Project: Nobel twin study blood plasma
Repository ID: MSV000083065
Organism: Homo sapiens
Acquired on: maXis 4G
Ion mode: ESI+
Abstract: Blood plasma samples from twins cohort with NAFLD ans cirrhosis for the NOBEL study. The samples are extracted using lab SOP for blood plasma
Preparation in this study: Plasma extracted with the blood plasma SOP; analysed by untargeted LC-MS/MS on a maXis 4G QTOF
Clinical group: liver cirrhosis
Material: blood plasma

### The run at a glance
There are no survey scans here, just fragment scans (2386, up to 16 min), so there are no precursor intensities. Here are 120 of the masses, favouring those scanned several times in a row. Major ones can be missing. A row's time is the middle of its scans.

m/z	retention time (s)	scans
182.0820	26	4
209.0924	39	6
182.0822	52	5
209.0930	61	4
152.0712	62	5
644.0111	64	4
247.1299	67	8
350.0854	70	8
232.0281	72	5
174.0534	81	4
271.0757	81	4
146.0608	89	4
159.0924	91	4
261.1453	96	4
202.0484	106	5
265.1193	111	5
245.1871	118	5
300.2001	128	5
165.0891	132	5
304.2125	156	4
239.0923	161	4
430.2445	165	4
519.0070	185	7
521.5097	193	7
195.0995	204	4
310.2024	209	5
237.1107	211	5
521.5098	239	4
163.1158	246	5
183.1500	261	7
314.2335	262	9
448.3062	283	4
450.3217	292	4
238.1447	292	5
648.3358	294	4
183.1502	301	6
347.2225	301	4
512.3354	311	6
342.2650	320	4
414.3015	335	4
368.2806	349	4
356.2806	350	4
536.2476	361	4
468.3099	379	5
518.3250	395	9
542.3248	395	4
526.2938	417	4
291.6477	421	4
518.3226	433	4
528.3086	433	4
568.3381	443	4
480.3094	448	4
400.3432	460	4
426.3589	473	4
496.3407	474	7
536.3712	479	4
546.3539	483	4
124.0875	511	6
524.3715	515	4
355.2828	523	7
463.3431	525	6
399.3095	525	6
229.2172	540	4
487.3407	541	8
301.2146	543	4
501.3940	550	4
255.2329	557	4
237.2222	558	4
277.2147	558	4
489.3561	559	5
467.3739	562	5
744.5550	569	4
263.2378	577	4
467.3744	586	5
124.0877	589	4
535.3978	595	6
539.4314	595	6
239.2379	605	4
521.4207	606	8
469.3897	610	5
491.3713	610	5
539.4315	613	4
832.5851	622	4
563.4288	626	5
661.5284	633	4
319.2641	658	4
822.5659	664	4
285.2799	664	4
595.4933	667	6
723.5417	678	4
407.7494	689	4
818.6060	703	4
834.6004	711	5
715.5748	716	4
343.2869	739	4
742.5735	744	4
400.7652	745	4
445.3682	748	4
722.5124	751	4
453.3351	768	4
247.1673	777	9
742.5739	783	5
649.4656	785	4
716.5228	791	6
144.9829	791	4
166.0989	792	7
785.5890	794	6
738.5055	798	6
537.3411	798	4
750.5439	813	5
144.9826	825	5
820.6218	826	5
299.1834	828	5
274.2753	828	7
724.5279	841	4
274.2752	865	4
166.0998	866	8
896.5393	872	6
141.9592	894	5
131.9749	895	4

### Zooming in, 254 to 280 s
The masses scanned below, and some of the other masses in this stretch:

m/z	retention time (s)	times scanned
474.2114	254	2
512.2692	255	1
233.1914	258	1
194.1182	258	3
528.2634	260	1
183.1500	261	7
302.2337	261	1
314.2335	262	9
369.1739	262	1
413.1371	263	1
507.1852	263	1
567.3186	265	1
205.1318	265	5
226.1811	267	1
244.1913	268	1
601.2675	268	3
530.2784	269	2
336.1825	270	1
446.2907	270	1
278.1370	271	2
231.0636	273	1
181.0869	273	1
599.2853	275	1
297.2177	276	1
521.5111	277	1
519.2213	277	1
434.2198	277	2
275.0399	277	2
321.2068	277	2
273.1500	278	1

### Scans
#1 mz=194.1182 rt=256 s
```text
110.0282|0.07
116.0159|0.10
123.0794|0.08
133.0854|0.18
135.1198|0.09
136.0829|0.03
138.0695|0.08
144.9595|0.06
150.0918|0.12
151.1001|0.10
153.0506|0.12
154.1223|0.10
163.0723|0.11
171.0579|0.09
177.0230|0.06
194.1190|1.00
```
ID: Ion C11H16NO2+, likely [M+H]+ of C11H15NO2; structure open.

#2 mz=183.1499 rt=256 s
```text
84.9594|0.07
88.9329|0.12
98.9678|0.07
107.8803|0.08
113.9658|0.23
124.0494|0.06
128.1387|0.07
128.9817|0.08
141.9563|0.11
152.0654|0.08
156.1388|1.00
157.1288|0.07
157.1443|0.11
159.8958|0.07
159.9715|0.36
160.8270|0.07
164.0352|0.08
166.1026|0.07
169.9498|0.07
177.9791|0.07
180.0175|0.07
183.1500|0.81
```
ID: Ion formula probably C10H19N2O+. (p = 0.55).
Peak assignments:
  156.1388 = C9H18NO+ (loss of HCN)
  183.1500 = C10H19N2O+ (precursor)

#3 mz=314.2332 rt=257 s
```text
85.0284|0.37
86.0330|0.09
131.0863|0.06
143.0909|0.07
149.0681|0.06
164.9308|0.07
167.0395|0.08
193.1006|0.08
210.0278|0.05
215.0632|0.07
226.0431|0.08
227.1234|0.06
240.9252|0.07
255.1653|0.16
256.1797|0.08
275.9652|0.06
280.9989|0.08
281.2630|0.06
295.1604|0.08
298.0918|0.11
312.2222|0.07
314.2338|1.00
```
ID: Ion formula probably C17H32NO4+.

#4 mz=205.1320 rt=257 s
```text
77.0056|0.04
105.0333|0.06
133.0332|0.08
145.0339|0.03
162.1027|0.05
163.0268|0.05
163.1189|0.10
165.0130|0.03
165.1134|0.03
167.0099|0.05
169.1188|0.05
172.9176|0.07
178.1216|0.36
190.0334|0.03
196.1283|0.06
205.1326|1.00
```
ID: Ion formula C10H18N2NaO+; adduct and structure open. This ion alone may not settle the call.

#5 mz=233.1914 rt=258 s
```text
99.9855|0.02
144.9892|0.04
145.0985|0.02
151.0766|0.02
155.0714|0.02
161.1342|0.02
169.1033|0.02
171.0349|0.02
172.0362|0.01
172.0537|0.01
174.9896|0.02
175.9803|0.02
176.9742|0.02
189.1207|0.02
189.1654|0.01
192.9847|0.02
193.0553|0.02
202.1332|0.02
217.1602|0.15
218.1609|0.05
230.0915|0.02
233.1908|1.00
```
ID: Ion formula probably C16H25O+. A better scan would help confirm this.

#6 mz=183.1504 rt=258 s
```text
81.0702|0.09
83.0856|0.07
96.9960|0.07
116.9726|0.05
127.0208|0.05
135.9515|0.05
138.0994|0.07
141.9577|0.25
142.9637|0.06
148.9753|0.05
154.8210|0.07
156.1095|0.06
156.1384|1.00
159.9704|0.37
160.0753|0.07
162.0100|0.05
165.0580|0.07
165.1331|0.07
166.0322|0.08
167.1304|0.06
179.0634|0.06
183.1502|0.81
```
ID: Ion C10H19N2O+, likely [M+H]+ of C10H18N2O; structure open. A better scan would help confirm this. (p = 0.91).
Peak assignments:
  81.0702 = C6H9+
  83.0856 = C6H11+
  156.1384 = C9H18NO+ (loss of HCN)
  183.1502 = C10H19N2O+ (precursor)

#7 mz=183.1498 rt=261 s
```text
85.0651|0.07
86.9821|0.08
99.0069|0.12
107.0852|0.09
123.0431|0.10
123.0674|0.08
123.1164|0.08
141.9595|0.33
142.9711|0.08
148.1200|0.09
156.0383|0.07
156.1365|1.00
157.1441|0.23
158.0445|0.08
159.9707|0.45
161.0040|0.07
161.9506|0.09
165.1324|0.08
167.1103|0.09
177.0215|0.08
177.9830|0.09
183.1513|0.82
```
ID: Ion formula C10H19N2O+; adduct and structure open. A better scan would help confirm this. Some main peaks are unassigned, so the spectrum may be mixed.

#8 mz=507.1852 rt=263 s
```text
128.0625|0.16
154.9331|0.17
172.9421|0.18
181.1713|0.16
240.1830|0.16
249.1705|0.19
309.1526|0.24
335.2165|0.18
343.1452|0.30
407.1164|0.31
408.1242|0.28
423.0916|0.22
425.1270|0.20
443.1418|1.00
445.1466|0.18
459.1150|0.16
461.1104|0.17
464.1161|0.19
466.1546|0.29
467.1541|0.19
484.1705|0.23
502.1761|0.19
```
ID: Not annotated.

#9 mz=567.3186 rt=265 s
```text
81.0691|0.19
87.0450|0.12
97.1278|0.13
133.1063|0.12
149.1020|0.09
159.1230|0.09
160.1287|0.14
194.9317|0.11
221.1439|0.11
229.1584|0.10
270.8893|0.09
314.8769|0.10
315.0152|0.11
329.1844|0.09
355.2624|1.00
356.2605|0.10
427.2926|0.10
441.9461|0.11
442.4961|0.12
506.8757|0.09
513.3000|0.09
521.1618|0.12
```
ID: Ion formula C30H47O10+; adduct and structure open. A better scan would help confirm this.

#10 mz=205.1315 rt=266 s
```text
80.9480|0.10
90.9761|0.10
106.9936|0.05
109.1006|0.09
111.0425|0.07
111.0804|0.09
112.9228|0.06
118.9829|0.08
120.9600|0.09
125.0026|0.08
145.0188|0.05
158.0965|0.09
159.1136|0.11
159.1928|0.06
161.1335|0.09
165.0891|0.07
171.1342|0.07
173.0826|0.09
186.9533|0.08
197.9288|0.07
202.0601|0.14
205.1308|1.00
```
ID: Ion formula probably C10H18N2NaO+. This ion alone may not settle the call.

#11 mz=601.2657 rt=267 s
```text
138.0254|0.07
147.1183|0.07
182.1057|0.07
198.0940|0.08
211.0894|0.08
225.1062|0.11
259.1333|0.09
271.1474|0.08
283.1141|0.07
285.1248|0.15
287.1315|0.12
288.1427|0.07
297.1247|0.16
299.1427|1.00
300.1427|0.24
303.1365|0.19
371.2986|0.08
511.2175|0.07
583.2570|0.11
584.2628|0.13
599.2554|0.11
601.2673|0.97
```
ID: Ion formula probably C33H37N4O7+. (p = 0.57). Class: Tetrapyrroles and derivatives.
Peak assignments:
  259.1333 = C16H19O3+
  283.1141 = C21H15O+
  285.1248 = C16H17N2O3+
  297.1247 = C17H17N2O3+
  300.1427 = C12H20N4O5+•
  303.1365 = C16H19N2O4+
  511.2175 = C33H27N4O2+
  583.2570 = C33H35N4O6+ (loss of H2O)
  584.2628 = C33H36N4O6+•
  601.2673 = C33H37N4O7+ (precursor)

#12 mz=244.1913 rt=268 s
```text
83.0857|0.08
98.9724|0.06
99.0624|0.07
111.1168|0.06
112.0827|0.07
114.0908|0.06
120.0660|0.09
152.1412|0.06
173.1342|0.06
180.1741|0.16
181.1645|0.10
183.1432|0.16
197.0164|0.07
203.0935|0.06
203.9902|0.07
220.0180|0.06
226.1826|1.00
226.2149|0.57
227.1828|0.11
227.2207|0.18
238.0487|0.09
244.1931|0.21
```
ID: Ion formula C13H26NO3+; adduct and structure open.

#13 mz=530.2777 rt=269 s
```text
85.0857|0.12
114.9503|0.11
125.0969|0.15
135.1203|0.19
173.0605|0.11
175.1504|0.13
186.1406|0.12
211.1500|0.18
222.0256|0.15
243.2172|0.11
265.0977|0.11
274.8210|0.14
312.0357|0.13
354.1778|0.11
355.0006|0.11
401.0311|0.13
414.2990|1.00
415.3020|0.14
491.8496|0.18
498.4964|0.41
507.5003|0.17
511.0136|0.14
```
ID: Ion formula C26H44NO8S+; adduct and structure open. A better scan would help confirm this.

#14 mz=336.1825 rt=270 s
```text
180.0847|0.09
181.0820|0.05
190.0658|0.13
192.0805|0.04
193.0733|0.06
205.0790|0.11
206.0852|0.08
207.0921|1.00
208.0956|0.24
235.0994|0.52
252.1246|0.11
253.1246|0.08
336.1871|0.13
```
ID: No annotation.

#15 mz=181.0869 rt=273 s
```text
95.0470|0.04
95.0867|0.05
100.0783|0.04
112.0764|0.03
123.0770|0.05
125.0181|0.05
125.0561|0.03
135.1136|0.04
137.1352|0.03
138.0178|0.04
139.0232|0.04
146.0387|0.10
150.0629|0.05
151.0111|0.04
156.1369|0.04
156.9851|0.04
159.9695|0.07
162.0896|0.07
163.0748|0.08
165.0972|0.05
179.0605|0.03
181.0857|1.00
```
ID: Ion formula C10H13O3+; adduct and structure open. A better scan would help confirm this.

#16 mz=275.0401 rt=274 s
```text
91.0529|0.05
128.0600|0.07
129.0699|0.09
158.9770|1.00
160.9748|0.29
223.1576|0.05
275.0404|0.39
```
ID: Candidate ion formulas, none certain: C10H11O9+, score 0.20.

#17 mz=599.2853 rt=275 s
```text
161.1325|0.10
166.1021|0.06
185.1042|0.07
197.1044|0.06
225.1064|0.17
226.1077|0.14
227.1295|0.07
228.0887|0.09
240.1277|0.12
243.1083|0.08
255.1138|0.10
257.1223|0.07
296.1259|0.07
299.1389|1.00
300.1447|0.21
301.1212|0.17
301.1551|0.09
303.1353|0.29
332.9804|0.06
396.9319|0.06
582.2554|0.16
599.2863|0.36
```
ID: Ion formula probably C34H39N4O6+. A better scan would help confirm this. (p = 0.77).
Peak assignments:
  161.1325 = C12H17+
  185.1042 = C7H13N4O2+
  197.1044 = C8H13N4O2+
  226.1077 = C11H16NO4+
  228.0887 = C10H14NO5+
  240.1277 = C15H16N2O+•
  243.1083 = C9H15N4O4+
  255.1138 = C15H15N2O2+
  296.1259 = C13H18N3O5+
  299.1389 = C17H19N2O3+
  301.1212 = C19H15N3O+•
  301.1551 = C17H21N2O3+
  303.1353 = C16H19N2O4+
  599.2863 = C34H39N4O6+ (precursor)
Structure candidates for C34H38N4O6 [M+H]+, most likely first:
  CN1CCC23c4c5ccc(O)c4OC2C(=NN=C2CCC4(O)C6Cc7ccc(O)c8c7C4(CCN6C)C2O8)CCC3(O)C1C5: 0.15
  C=CC1=C(C)C(=O)NC1=Cc1[nH]c(Cc2[nH]c(C=C3NC(=O)C(C)=C3C=C)c(C)c2CCC(=O)OC)c(CCC(=O)O)c1C: 0.04
  C=CC1=C(C)C(=O)NC1=Cc1[nH]c(C(C)c2[nH]c(C=C3NC(=O)C(C)=C3C=C)c(C)c2CCC(=O)O)c(CCC(=O)O)c1C: 0.03
  C=CC1=C(C)C(=Cc2[nH]c(Cc3[nH]c(C=C4NC(=O)C(C=C)=C4C)c(C)c3CCC(=O)OC)c(CCC(=O)O)c2C)NC1=O: 0.03
  something else: 0.75

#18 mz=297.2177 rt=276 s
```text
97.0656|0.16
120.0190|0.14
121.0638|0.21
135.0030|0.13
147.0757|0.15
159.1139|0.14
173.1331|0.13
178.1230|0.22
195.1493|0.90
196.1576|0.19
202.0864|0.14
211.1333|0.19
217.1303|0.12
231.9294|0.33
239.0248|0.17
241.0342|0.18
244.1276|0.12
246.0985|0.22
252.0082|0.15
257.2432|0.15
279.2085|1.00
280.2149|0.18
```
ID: Ion formula probably C16H29N2O3+. (p = 0.53).
Peak assignments:
  97.0656 = C6H9O+
  159.1139 = C7H15N2O2+
  173.1331 = C13H17+
  178.1230 = C11H16NO+
  195.1493 = C11H19N2O+
  211.1333 = C12H19O3+ (loss of C4H10N2)
  279.2085 = C16H27N2O2+ (loss of H2O)
  280.2149 = C16H28N2O2+•

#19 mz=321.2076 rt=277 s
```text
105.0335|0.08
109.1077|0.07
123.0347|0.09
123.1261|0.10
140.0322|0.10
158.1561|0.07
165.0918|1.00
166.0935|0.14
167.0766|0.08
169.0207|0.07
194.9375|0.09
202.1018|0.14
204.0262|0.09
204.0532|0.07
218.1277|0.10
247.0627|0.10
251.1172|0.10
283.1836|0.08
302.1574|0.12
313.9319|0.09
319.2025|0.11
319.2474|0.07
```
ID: Tentatively 5'-Carboxy-alpha-chromanol, Cc1c(C)c2c(c(C)c1O)CCC(C)(CCCC(C)C(=O)O)O2 (C19H28O4, [M+H]+). (p = 0.51).
Peak assignments:
  105.0335 = C7H5O+
  165.0918 = C10H13O2+
Structure candidates for C19H28O4 [M+H]+, most likely first:
  5'-Carboxy-alpha-chromanol, Cc1c(C)c2c(c(C)c1O)CCC(C)(CCCC(C)C(=O)O)O2: 0.51
  Cc1c(C)c2c(c(C)c1O)CCC(C)(CCC(=O)OC(C)C)O2: 0.04
  something else: 0.45

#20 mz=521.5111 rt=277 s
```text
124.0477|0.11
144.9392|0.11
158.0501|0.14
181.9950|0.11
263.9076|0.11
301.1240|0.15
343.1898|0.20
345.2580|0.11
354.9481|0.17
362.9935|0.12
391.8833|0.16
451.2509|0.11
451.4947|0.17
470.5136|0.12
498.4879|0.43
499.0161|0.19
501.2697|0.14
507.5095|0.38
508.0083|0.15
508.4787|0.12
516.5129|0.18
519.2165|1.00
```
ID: No annotation.

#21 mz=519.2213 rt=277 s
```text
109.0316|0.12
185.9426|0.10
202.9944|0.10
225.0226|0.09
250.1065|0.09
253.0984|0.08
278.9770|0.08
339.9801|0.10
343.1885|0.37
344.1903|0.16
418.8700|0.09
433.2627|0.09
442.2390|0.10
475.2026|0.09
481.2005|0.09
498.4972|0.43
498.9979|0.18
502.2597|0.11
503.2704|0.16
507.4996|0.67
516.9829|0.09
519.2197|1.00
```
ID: Ion formula probably C25H36NaO10+. Some main peaks are unassigned, so the spectrum may be mixed.

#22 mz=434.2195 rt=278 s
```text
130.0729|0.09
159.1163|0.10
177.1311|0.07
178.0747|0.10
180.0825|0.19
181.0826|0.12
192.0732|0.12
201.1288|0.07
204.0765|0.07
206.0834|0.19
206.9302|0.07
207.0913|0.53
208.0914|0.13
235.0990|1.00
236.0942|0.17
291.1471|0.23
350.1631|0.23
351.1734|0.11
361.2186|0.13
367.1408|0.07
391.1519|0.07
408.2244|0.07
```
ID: Ion formula probably C24H28N5O3+. (p = 0.64).
Peak assignments:
  201.1288 = C14H17O+
  204.0765 = C10H10N3O2+
  206.0834 = C14H10N2+•
  207.0913 = C14H11N2+
  235.0990 = C14H11N4+
  236.0942 = C13H10N5+
  291.1471 = C14H19N4O3+
  350.1631 = C19H20N5O2+ (loss of C5H8O)

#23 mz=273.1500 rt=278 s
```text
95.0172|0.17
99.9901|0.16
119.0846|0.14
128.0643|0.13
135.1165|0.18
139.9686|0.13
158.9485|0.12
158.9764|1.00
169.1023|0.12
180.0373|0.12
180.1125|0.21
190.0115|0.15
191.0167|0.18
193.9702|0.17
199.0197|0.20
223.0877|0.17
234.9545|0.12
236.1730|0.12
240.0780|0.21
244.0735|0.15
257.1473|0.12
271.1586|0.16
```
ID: Small ions: 169.1023 C13H13+, 135.1165 C10H15+.

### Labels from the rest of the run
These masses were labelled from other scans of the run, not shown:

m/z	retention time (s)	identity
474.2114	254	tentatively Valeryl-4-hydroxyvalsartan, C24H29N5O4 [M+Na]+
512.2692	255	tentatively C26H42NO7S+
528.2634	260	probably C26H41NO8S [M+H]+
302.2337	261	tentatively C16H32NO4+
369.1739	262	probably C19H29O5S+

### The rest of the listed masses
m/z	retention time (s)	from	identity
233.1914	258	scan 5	tentatively C16H25O+
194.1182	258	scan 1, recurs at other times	probably C11H15NO2 [M+H]+ (perhaps background, or a peak's tail)
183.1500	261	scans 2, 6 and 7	probably C10H18N2O [M+H]+
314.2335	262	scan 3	tentatively C17H32NO4+
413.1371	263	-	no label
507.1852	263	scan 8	no label
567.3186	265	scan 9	probably C30H47O10+
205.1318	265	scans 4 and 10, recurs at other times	probably C10H18N2NaO+ (perhaps background, or a peak's tail)
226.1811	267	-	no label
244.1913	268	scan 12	probably C13H26NO3+
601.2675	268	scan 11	tentatively C33H37N4O7+
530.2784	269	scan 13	probably C26H44NO8S+
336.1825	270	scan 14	no label
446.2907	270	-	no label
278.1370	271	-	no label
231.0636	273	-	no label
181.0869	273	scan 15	probably C10H13O3+
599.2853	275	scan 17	tentatively C34H39N4O6+
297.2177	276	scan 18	tentatively C16H29N2O3+
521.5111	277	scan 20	no label
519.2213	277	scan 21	tentatively C25H36NaO10+ (the spectrum may be mixed)
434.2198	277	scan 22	tentatively C24H28N5O3+
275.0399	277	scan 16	no label
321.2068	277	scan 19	tentatively 5'-Carboxy-alpha-chromanol, C19H28O4 [M+H]+
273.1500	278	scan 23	no label